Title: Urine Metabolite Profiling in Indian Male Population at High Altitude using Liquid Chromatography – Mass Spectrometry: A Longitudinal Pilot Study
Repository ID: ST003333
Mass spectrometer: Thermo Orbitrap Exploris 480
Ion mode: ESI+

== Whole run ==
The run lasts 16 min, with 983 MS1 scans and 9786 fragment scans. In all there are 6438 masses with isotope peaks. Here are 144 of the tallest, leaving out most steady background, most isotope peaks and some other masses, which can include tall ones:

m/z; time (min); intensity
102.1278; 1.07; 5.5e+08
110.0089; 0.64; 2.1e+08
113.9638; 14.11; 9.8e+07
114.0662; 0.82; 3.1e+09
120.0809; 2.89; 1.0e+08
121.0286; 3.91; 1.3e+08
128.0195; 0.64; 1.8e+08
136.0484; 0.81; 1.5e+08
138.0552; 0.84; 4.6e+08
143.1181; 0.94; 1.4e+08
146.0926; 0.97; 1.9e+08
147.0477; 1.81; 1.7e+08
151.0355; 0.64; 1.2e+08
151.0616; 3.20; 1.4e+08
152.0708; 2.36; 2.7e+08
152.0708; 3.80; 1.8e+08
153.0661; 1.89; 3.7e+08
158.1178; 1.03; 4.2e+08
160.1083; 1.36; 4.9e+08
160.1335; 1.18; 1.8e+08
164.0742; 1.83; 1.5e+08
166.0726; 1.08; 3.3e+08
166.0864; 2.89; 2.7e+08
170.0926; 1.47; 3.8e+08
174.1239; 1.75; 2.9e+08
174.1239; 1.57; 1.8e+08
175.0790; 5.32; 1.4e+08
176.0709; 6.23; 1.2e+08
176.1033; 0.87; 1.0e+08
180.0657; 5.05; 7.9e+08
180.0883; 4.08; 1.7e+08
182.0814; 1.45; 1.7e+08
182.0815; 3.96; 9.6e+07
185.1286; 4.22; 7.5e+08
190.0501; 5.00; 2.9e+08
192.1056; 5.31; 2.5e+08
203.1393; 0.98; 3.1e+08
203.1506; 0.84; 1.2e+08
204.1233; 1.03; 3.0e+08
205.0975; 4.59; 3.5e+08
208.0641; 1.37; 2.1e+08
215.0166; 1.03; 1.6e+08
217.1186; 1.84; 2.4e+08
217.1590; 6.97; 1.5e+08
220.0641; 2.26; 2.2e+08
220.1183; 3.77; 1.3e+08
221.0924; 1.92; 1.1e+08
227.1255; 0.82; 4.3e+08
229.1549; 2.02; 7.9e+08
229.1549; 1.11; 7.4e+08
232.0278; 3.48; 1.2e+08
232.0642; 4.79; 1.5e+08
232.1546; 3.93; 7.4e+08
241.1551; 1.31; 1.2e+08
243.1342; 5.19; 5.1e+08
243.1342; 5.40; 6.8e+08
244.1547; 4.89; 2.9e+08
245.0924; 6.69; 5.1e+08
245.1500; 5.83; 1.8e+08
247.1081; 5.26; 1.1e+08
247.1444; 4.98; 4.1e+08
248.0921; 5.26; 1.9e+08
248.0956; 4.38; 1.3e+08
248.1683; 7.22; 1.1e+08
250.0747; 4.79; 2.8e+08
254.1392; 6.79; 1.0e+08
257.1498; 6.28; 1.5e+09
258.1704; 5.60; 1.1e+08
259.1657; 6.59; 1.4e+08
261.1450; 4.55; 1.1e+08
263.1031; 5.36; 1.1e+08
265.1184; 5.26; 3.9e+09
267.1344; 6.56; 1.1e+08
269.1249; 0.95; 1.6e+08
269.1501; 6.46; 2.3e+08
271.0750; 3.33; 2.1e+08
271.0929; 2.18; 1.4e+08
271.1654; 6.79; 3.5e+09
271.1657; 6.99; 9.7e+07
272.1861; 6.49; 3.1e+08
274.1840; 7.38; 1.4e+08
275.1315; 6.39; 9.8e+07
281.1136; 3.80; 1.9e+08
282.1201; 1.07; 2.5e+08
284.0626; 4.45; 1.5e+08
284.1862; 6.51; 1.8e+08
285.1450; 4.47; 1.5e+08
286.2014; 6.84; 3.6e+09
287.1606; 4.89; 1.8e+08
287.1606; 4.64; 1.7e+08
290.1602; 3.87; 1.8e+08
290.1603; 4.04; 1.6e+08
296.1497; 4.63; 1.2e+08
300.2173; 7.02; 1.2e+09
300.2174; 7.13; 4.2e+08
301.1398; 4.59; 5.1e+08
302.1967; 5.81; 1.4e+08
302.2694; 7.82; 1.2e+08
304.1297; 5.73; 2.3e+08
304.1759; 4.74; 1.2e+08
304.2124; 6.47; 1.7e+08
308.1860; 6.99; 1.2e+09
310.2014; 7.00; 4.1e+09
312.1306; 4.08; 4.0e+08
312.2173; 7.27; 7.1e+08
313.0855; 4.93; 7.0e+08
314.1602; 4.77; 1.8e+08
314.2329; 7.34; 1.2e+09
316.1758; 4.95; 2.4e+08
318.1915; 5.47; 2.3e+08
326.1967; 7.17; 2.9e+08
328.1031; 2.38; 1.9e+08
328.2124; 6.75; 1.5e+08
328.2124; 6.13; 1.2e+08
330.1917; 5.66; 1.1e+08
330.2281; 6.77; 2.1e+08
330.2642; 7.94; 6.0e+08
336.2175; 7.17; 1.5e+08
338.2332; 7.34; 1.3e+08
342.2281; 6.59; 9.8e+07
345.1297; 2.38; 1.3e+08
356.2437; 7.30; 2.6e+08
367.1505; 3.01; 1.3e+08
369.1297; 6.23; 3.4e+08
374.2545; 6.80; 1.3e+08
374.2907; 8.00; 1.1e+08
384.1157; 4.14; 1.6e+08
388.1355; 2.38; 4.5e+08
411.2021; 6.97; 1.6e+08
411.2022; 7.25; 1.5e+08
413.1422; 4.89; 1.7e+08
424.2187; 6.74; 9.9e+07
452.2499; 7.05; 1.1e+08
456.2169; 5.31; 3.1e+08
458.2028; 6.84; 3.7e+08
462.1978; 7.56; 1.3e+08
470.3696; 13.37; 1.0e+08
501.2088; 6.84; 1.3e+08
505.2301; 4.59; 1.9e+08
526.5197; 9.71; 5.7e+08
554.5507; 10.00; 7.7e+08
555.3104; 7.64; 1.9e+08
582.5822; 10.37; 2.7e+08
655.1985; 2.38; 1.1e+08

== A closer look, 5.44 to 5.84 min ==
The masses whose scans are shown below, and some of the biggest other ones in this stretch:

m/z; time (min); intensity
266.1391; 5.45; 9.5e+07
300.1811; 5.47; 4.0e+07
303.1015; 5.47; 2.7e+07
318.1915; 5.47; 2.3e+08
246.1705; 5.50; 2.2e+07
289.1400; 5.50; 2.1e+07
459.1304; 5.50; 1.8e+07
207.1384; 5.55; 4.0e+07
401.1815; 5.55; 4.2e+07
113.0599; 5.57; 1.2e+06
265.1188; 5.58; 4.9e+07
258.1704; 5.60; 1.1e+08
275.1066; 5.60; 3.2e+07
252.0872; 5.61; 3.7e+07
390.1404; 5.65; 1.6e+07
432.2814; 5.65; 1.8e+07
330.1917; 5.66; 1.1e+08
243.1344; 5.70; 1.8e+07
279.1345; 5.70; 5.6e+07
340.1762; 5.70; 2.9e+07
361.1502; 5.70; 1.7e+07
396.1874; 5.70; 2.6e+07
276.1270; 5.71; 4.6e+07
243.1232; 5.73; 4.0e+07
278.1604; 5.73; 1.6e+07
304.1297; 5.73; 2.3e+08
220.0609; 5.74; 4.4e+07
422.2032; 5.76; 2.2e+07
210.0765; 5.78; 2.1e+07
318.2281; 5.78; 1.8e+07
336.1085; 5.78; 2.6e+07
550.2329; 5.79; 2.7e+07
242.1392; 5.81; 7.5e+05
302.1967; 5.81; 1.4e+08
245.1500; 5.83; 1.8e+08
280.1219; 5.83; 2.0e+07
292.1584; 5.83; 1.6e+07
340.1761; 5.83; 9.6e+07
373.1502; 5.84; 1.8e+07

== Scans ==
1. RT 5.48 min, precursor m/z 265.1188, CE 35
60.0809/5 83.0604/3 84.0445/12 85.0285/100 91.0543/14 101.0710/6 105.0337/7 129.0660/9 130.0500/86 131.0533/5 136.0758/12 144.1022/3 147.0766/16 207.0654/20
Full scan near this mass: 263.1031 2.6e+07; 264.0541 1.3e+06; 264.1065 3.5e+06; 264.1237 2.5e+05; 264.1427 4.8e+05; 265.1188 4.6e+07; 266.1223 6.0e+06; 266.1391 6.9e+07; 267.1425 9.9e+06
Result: [M+H]+ of C13H16N2O4, probably Phenylacetylglutamine, NC(=O)CCC(NC(=O)Cc1ccccc1)C(=O)O. Estimated probability 0.84.
Chance of each structure for C13H16N2O4 [M+H]+: Phenylacetylglutamine, NC(=O)CCC(NC(=O)Cc1ccccc1)C(=O)O: 0.84; something else: 0.16
Fragment ions: 60.0809 C3H10N+; 84.0445 C4H6NO+; 85.0285 C4H5O2+; 91.0543 C7H7+ benzyl/tropylium; 101.0710 C4H9N2O+; 105.0337 C7H5O+; 129.0660 C5H9N2O2+; 130.0500 C5H8NO3+ from *C(CCC(N)=O)C(=O)O; 136.0758 C8H10NO+ from *NC(=O)Cc1ccccc1; 147.0766 C5H11N2O3+ from *NC(CCC(N)=O)C(=O)O; 207.0654 C11H11O4+ loss of C2H6N2

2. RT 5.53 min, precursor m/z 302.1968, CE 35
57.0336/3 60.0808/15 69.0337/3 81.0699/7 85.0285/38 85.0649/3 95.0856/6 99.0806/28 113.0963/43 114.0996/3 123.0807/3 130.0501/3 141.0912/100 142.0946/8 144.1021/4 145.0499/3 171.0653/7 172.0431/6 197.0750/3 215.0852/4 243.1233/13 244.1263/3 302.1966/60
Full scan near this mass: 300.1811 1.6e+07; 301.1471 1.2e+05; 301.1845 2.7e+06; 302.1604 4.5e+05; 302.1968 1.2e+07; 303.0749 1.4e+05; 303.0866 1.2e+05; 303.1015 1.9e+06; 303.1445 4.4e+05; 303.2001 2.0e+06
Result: A weak lead: CAR 8:1;O, C15H27NO5, [M+H]+. Estimated probability 0.58.
Fragment ions: 60.0808 C3H10N+; 81.0699 C6H9+; 85.0285 C4H5O2+; 95.0856 C7H11+; 99.0806 C6H11O+; 113.0963 C7H13O+; 141.0912 C8H13O2+; 144.1021 C7H14NO2+; 171.0653 C8H11O4+; 243.1233 C12H19O5+ loss of C3H9N; 302.1966 C15H28NO5+ precursor

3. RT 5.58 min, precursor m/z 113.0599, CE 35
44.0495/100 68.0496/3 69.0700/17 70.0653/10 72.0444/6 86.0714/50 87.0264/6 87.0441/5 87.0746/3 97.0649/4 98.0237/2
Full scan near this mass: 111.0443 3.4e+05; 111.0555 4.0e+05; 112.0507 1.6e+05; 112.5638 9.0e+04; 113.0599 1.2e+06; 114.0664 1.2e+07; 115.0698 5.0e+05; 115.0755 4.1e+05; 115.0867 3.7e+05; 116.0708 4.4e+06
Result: Losses from the precursor: CO2 to 69.0700. Low-mass fragments fit 72.0444 C3H6NO+, 69.0700 C5H9+, 44.0495 C2H6N+. No confident formula. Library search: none.

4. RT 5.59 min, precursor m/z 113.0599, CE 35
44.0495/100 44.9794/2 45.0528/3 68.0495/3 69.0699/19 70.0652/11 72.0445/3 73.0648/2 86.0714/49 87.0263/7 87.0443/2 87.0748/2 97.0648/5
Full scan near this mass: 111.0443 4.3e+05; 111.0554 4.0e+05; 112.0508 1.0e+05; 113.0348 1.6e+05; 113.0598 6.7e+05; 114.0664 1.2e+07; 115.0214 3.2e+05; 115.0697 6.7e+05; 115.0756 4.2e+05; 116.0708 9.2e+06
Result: Losses from the precursor: CO2 to 69.0699. Low-mass fragments fit 97.0648 C6H9O+, 69.0699 C5H9+, 44.0495 C2H6N+. No confident formula. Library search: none.

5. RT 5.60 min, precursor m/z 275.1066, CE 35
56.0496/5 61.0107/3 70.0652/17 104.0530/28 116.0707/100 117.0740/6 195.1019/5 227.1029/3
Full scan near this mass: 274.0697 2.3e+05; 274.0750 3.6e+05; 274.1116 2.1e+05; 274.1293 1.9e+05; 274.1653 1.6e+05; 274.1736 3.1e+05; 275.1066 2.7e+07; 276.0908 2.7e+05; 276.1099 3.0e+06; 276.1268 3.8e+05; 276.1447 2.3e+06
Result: C11H19N2O4S+; most likely C11H18N2O4S as [M+H]+. No structure assigned. Estimated probability 1.00.
Chance of each structure for C11H18N2O4S [M+H]+: CSCCC(NC=O)C(=O)N1CCCC1C(=O)O (in silico): 0.23; something else: 0.77
Fragment ions: 56.0496 C3H6N+; 70.0652 C4H8N+; 104.0530 C4H10NS+; 116.0707 C5H10NO2+; 195.1019 C11H15O3+ loss of H4N2OS

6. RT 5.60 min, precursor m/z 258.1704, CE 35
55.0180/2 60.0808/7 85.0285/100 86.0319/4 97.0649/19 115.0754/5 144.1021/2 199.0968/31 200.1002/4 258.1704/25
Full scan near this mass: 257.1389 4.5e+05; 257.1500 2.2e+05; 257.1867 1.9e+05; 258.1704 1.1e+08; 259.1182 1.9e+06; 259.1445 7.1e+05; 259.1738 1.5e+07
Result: Fragments are those of a acylcarnitine. Mass fits CAR 6:1, C13H23NO4, as [M+H]+.
Fragment ions: 60.0808 C3H10N+; 85.0285 C4H5O2+; 97.0649 C6H9O+; 115.0754 C6H11O2+; 199.0968 C10H15O4+ loss of C3H9N; 258.1704 C13H24NO4+ precursor

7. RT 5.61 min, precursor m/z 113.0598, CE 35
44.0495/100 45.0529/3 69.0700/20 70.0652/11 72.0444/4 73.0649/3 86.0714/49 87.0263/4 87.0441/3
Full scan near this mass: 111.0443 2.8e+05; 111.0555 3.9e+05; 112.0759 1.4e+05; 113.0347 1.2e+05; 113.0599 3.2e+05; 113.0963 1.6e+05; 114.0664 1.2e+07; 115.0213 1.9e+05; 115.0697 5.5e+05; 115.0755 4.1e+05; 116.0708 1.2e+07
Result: Losses from the precursor: CO2 to 69.0700. Low-mass fragments fit 69.0700 C5H9+, 44.0495 C2H6N+. No confident formula. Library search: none.

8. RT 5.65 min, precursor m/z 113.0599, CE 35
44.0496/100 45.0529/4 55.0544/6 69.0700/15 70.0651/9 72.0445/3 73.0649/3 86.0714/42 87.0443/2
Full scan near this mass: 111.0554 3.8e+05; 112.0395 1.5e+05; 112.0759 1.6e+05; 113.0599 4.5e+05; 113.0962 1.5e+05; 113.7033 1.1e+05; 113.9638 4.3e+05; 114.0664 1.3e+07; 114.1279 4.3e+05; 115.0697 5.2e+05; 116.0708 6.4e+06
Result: Losses from the precursor: CO2 to 69.0700. Low-mass fragments fit 69.0700 C5H9+, 55.0544 C4H7+, 44.0496 C2H6N+. No confident formula. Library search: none.

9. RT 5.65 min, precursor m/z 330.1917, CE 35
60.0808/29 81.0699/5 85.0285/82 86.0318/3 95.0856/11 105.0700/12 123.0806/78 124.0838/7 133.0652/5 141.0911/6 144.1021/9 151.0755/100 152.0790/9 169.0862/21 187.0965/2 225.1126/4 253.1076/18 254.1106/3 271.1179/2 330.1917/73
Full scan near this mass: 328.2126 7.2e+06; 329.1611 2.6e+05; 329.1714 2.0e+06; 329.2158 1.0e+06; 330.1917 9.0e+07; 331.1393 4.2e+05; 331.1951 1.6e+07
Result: CAR 9:2;O2, C16H27NO6, [M+H]+; acylcarnitine by its class-specific fragments.
Fragment ions: 60.0808 C3H10N+; 81.0699 C6H9+; 85.0285 C4H5O2+; 95.0856 C7H11+; 105.0700 C8H9+; 123.0806 C8H11O+; 133.0652 C9H9O+; 141.0911 C8H13O2+; 144.1021 C7H14NO2+; 151.0755 C9H11O2+; 169.0862 C9H13O3+; 225.1126 C12H17O4+; 253.1076 C13H17O5+; 330.1917 C16H28NO6+ precursor

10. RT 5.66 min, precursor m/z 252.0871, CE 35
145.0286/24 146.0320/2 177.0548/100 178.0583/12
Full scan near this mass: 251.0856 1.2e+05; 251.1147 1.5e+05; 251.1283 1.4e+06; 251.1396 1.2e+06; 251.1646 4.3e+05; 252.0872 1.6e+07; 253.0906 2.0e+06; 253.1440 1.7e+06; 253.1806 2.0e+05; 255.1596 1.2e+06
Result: Composition C12H14NO5+; not identified further. Estimated probability 0.99.
Fragment ions: 145.0286 C9H5O2+; 177.0548 C10H9O3+ loss of C2H5NO2

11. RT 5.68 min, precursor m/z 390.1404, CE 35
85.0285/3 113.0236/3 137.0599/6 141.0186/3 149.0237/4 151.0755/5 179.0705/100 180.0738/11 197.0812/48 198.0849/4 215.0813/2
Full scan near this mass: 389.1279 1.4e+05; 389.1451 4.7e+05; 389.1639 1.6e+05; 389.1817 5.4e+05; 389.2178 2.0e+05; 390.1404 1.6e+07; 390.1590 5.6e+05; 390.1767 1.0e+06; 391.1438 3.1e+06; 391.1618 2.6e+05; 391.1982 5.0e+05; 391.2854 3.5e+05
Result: C16H24NO10+; most likely C16H20O10 as [M+NH4]+. No structure assigned. Estimated probability 1.00.
Chance of each structure for C16H20O10 [M+NH4]+: COc1cc(O)cc(CCC(=O)OC2OC(C(=O)O)C(O)C(O)C2O)c1: 0.18; something else: 0.82
Fragment ions: 137.0599 C8H9O2+; 149.0237 C8H5O3+; 151.0755 C9H11O2+; 179.0705 C10H11O3+; 197.0812 C10H13O4+

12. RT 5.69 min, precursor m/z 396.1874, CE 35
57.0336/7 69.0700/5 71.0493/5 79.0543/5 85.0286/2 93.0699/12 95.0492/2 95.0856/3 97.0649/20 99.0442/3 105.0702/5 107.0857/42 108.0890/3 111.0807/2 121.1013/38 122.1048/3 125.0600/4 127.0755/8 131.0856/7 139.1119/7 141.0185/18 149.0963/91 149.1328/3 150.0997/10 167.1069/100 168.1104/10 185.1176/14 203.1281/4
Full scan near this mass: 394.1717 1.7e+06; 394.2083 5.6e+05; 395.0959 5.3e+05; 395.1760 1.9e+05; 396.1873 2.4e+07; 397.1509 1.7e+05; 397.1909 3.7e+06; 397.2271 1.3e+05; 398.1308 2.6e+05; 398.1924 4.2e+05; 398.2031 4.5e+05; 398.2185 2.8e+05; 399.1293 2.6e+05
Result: C16H30NO10+; most likely C16H26O10 as [M+NH4]+. No structure assigned. Estimated probability 0.99.
Fragment ions: 57.0336 C3H5O+; 69.0700 C5H9+; 71.0493 C4H7O+; 79.0543 C6H7+; 93.0699 C7H9+; 97.0649 C6H9O+; 105.0702 C8H9+; 107.0857 C8H11+; 121.1013 C9H13+; 127.0755 C7H11O2+; 131.0856 C10H11+; 139.1119 C9H15O+; 141.0185 C6H5O4+; 149.0963 C10H13O+; 167.1069 C10H15O2+; 185.1176 C10H17O3+; 203.1281 C10H19O4+

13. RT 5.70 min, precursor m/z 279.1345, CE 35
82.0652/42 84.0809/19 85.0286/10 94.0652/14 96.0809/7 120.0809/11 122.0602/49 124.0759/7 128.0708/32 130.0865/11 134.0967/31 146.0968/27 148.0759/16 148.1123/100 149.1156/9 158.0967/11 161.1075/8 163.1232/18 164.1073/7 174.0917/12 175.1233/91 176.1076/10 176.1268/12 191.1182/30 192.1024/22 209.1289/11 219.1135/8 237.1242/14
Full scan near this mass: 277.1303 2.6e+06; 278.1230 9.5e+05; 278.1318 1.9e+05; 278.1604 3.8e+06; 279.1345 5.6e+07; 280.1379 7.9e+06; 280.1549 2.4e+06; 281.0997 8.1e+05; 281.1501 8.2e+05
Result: Ion formula probably C14H19N2O4+. Estimated probability 0.52.
Fragment ions: 82.0652 C5H8N+; 84.0809 C5H10N+; 85.0286 C4H5O2+; 94.0652 C6H8N+; 96.0809 C6H10N+; 120.0809 C8H10N+; 122.0602 C7H8NO+; 124.0759 C7H10NO+; 128.0708 C6H10NO2+; 130.0865 C6H12NO2+; 134.0967 C9H12N+; 146.0968 C10H12N+; 148.0759 C9H10NO+; 148.1123 C10H14N+; 158.0967 C11H12N+; 161.1075 C10H13N2+; 163.1232 C10H15N2+; 164.1073 C10H14NO+; 174.0917 C11H12NO+; 175.1233 C11H15N2+; 176.1076 C11H14NO+; 191.1182 C11H15N2O+ loss of C3H4O3; 192.1024 C11H14NO2+ loss of C3H5NO2; 209.1289 C11H17N2O2+ loss of C3H2O2; 219.1135 C12H15N2O2+ loss of C2H4O2; 237.1242 C12H17N2O3+ loss of C2H2O

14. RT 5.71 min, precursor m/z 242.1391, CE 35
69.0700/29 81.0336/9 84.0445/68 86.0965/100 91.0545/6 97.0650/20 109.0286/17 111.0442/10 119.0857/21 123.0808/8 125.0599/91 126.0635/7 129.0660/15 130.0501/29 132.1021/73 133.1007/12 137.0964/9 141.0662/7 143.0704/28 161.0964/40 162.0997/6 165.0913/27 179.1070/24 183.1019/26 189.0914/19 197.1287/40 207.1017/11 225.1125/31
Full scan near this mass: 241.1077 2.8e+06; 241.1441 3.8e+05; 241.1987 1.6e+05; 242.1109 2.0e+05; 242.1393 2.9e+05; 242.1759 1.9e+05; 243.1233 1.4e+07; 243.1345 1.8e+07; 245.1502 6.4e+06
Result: Composition C12H20NO4+; not identified further. Estimated probability 0.97.
Fragment ions: 69.0700 C5H9+; 81.0336 C5H5O+; 91.0545 C7H7+; 97.0650 C6H9O+; 109.0286 C6H5O2+; 111.0442 C6H7O2+; 119.0857 C9H11+; 123.0808 C8H11O+; 125.0599 C7H9O2+; 133.1007 C10H13+; 137.0964 C9H13O+; 143.0704 C7H11O3+ loss of C5H9NO; 161.0964 C11H13O+; 165.0913 C10H13O2+ loss of C2H7NO2; 179.1070 C11H15O2+ loss of CH5NO2; 183.1019 C10H15O3+ loss of C2H5NO; 189.0914 C12H13O2+ loss of 2 H2O + NH3; 207.1017 C12H15O3+ loss of H2O + NH3; 225.1125 C12H17O4+ loss of NH3

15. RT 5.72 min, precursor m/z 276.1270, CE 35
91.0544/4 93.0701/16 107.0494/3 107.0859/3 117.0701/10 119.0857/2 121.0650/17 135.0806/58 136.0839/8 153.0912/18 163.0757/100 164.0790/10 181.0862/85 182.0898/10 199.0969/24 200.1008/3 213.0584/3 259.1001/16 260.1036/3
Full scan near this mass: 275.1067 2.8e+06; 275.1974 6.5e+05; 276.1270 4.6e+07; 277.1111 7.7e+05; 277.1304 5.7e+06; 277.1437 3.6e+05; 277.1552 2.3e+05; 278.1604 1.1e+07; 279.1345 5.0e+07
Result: Composition C12H22NO4S+; not identified further. Estimated probability 0.99.
Fragment ions: 93.0701 C7H9+; 117.0701 C9H9+; 121.0650 C8H9O+; 135.0806 C9H11O+; 153.0912 C9H13O2+; 163.0757 C10H11O2+; 181.0862 C10H13O3+; 199.0969 C10H15O4+ loss of C2H7NS; 259.1001 C12H19O4S+ loss of NH3

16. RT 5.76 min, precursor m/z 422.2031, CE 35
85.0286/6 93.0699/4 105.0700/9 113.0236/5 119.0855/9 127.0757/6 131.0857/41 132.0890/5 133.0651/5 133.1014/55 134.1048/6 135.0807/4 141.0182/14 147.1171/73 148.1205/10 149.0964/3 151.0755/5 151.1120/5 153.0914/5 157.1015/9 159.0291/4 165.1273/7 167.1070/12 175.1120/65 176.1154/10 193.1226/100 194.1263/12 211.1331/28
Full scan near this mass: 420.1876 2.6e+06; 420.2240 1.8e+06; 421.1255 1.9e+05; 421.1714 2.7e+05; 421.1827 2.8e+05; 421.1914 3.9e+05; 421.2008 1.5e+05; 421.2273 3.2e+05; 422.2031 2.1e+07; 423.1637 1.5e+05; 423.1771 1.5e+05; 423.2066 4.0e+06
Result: C18H32NO10+; most likely C18H28O10 as [M+NH4]+. No structure assigned. Estimated probability 0.97.
Fragment ions: 85.0286 C4H5O2+; 105.0700 C8H9+; 113.0236 C5H5O3+; 119.0855 C9H11+; 127.0757 C7H11O2+; 131.0857 C10H11+; 133.0651 C9H9O+; 133.1014 C10H13+; 135.0807 C9H11O+; 141.0182 C6H5O4+; 147.1171 C11H15+; 151.0755 C9H11O2+; 151.1120 C10H15O+; 153.0914 C9H13O2+; 157.1015 C12H13+; 159.0291 C6H7O5+; 165.1273 C11H17O+; 167.1070 C10H15O2+; 175.1120 C12H15O+; 193.1226 C12H17O2+; 211.1331 C12H19O3+

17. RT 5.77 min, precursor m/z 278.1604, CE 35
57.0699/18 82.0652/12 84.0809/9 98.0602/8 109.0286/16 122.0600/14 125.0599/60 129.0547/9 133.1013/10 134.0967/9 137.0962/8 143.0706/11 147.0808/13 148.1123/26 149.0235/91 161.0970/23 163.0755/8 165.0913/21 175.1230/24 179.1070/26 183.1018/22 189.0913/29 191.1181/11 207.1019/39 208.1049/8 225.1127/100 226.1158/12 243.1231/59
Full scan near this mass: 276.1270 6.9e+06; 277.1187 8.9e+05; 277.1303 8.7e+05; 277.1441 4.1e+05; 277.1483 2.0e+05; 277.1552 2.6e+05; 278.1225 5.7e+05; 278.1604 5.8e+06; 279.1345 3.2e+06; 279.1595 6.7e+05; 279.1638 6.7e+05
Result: Composition C12H24NO6+; not identified further. Estimated probability 0.99.
Fragment ions: 57.0699 C4H9+; 109.0286 C6H5O2+; 125.0599 C7H9O2+; 129.0547 C6H9O3+; 133.1013 C10H13+; 137.0962 C9H13O+; 143.0706 C7H11O3+; 147.0808 C10H11O+; 149.0235 C8H5O3+; 161.0970 C11H13O+; 163.0755 C10H11O2+; 165.0913 C10H13O2+; 179.1070 C11H15O2+; 183.1018 C10H15O3+; 189.0913 C12H13O2+; 207.1019 C12H15O3+; 225.1127 C12H17O4+ loss of 2 H2O + NH3; 243.1231 C12H19O5+ loss of H2O + NH3

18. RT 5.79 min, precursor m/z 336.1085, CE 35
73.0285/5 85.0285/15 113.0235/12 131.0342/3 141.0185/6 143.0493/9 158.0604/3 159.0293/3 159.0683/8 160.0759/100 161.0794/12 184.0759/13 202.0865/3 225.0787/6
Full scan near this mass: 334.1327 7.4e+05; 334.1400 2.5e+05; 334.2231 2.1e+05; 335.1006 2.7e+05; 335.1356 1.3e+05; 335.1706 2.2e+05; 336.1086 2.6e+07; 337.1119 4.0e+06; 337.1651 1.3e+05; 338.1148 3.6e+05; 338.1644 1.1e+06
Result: C16H18NO7+; most likely C16H17NO7 as [M+H]+. No structure assigned. Estimated probability 1.00. Likely class: Organooxygen compounds.
Chance of each structure for C16H17NO7 [M+H]+: Nc1c(OC2OC(C(=O)O)C(O)C(O)C2O)ccc2ccccc12: 0.10; something else: 0.90
Fragment ions: 73.0285 C3H5O2+; 85.0285 C4H5O2+; 113.0235 C5H5O3+; 141.0185 C6H5O4+; 143.0493 C10H7O+; 160.0759 C10H10NO+; 184.0759 C12H10NO+

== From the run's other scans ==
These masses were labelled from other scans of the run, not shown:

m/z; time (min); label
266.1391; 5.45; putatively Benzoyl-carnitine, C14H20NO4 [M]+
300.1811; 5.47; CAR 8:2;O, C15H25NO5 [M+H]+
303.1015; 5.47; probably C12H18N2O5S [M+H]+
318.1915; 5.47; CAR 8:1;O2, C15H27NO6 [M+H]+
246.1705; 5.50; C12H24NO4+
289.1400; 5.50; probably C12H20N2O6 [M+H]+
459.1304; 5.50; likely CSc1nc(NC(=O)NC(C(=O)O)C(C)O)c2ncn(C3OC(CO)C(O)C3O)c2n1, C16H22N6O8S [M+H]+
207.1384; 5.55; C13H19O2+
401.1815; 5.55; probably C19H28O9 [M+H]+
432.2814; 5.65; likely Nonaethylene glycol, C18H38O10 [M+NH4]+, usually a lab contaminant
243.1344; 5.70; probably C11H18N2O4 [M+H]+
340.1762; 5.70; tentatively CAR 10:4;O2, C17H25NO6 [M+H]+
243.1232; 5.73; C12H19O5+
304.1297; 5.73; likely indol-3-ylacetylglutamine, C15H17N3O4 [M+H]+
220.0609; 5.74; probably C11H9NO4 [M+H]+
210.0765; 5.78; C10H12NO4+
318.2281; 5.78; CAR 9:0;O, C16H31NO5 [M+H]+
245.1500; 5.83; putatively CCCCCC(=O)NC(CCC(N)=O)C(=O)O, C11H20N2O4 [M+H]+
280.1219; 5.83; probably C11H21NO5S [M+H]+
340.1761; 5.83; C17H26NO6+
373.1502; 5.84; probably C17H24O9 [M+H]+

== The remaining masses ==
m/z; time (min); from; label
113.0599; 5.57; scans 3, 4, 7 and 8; no label
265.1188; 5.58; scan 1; likely Phenylacetylglutamine, C13H16N2O4 [M+H]+
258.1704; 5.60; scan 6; CAR 6:1, C13H23NO4 [M+H]+
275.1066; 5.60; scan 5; probably C11H18N2O4S [M+H]+
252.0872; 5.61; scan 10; C12H14NO5+
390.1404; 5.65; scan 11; probably C16H20O10 [M+NH4]+
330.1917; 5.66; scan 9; CAR 9:2;O2, C16H27NO6 [M+H]+
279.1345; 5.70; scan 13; tentatively C14H19N2O4+
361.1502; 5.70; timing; probably [M+H-H2O]+ of the molecule that gives 396.1874 (C16H26O10)
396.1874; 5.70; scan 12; probably C16H26O10 [M+NH4]+
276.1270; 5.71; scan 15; C12H22NO4S+
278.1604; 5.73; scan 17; C12H24NO6+
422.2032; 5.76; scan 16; probably C18H28O10 [M+NH4]+
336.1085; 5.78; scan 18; probably C16H17NO7 [M+H]+
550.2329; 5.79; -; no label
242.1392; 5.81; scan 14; C12H20NO4+
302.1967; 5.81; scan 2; tentatively CAR 8:1;O, C15H27NO5 [M+H]+
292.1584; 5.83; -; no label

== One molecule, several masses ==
- At 5.70 min, 2 masses probably come from one molecule, C16H26O10: 396.1874 [M+NH4]+ and 361.1502 [M+H-H2O]+.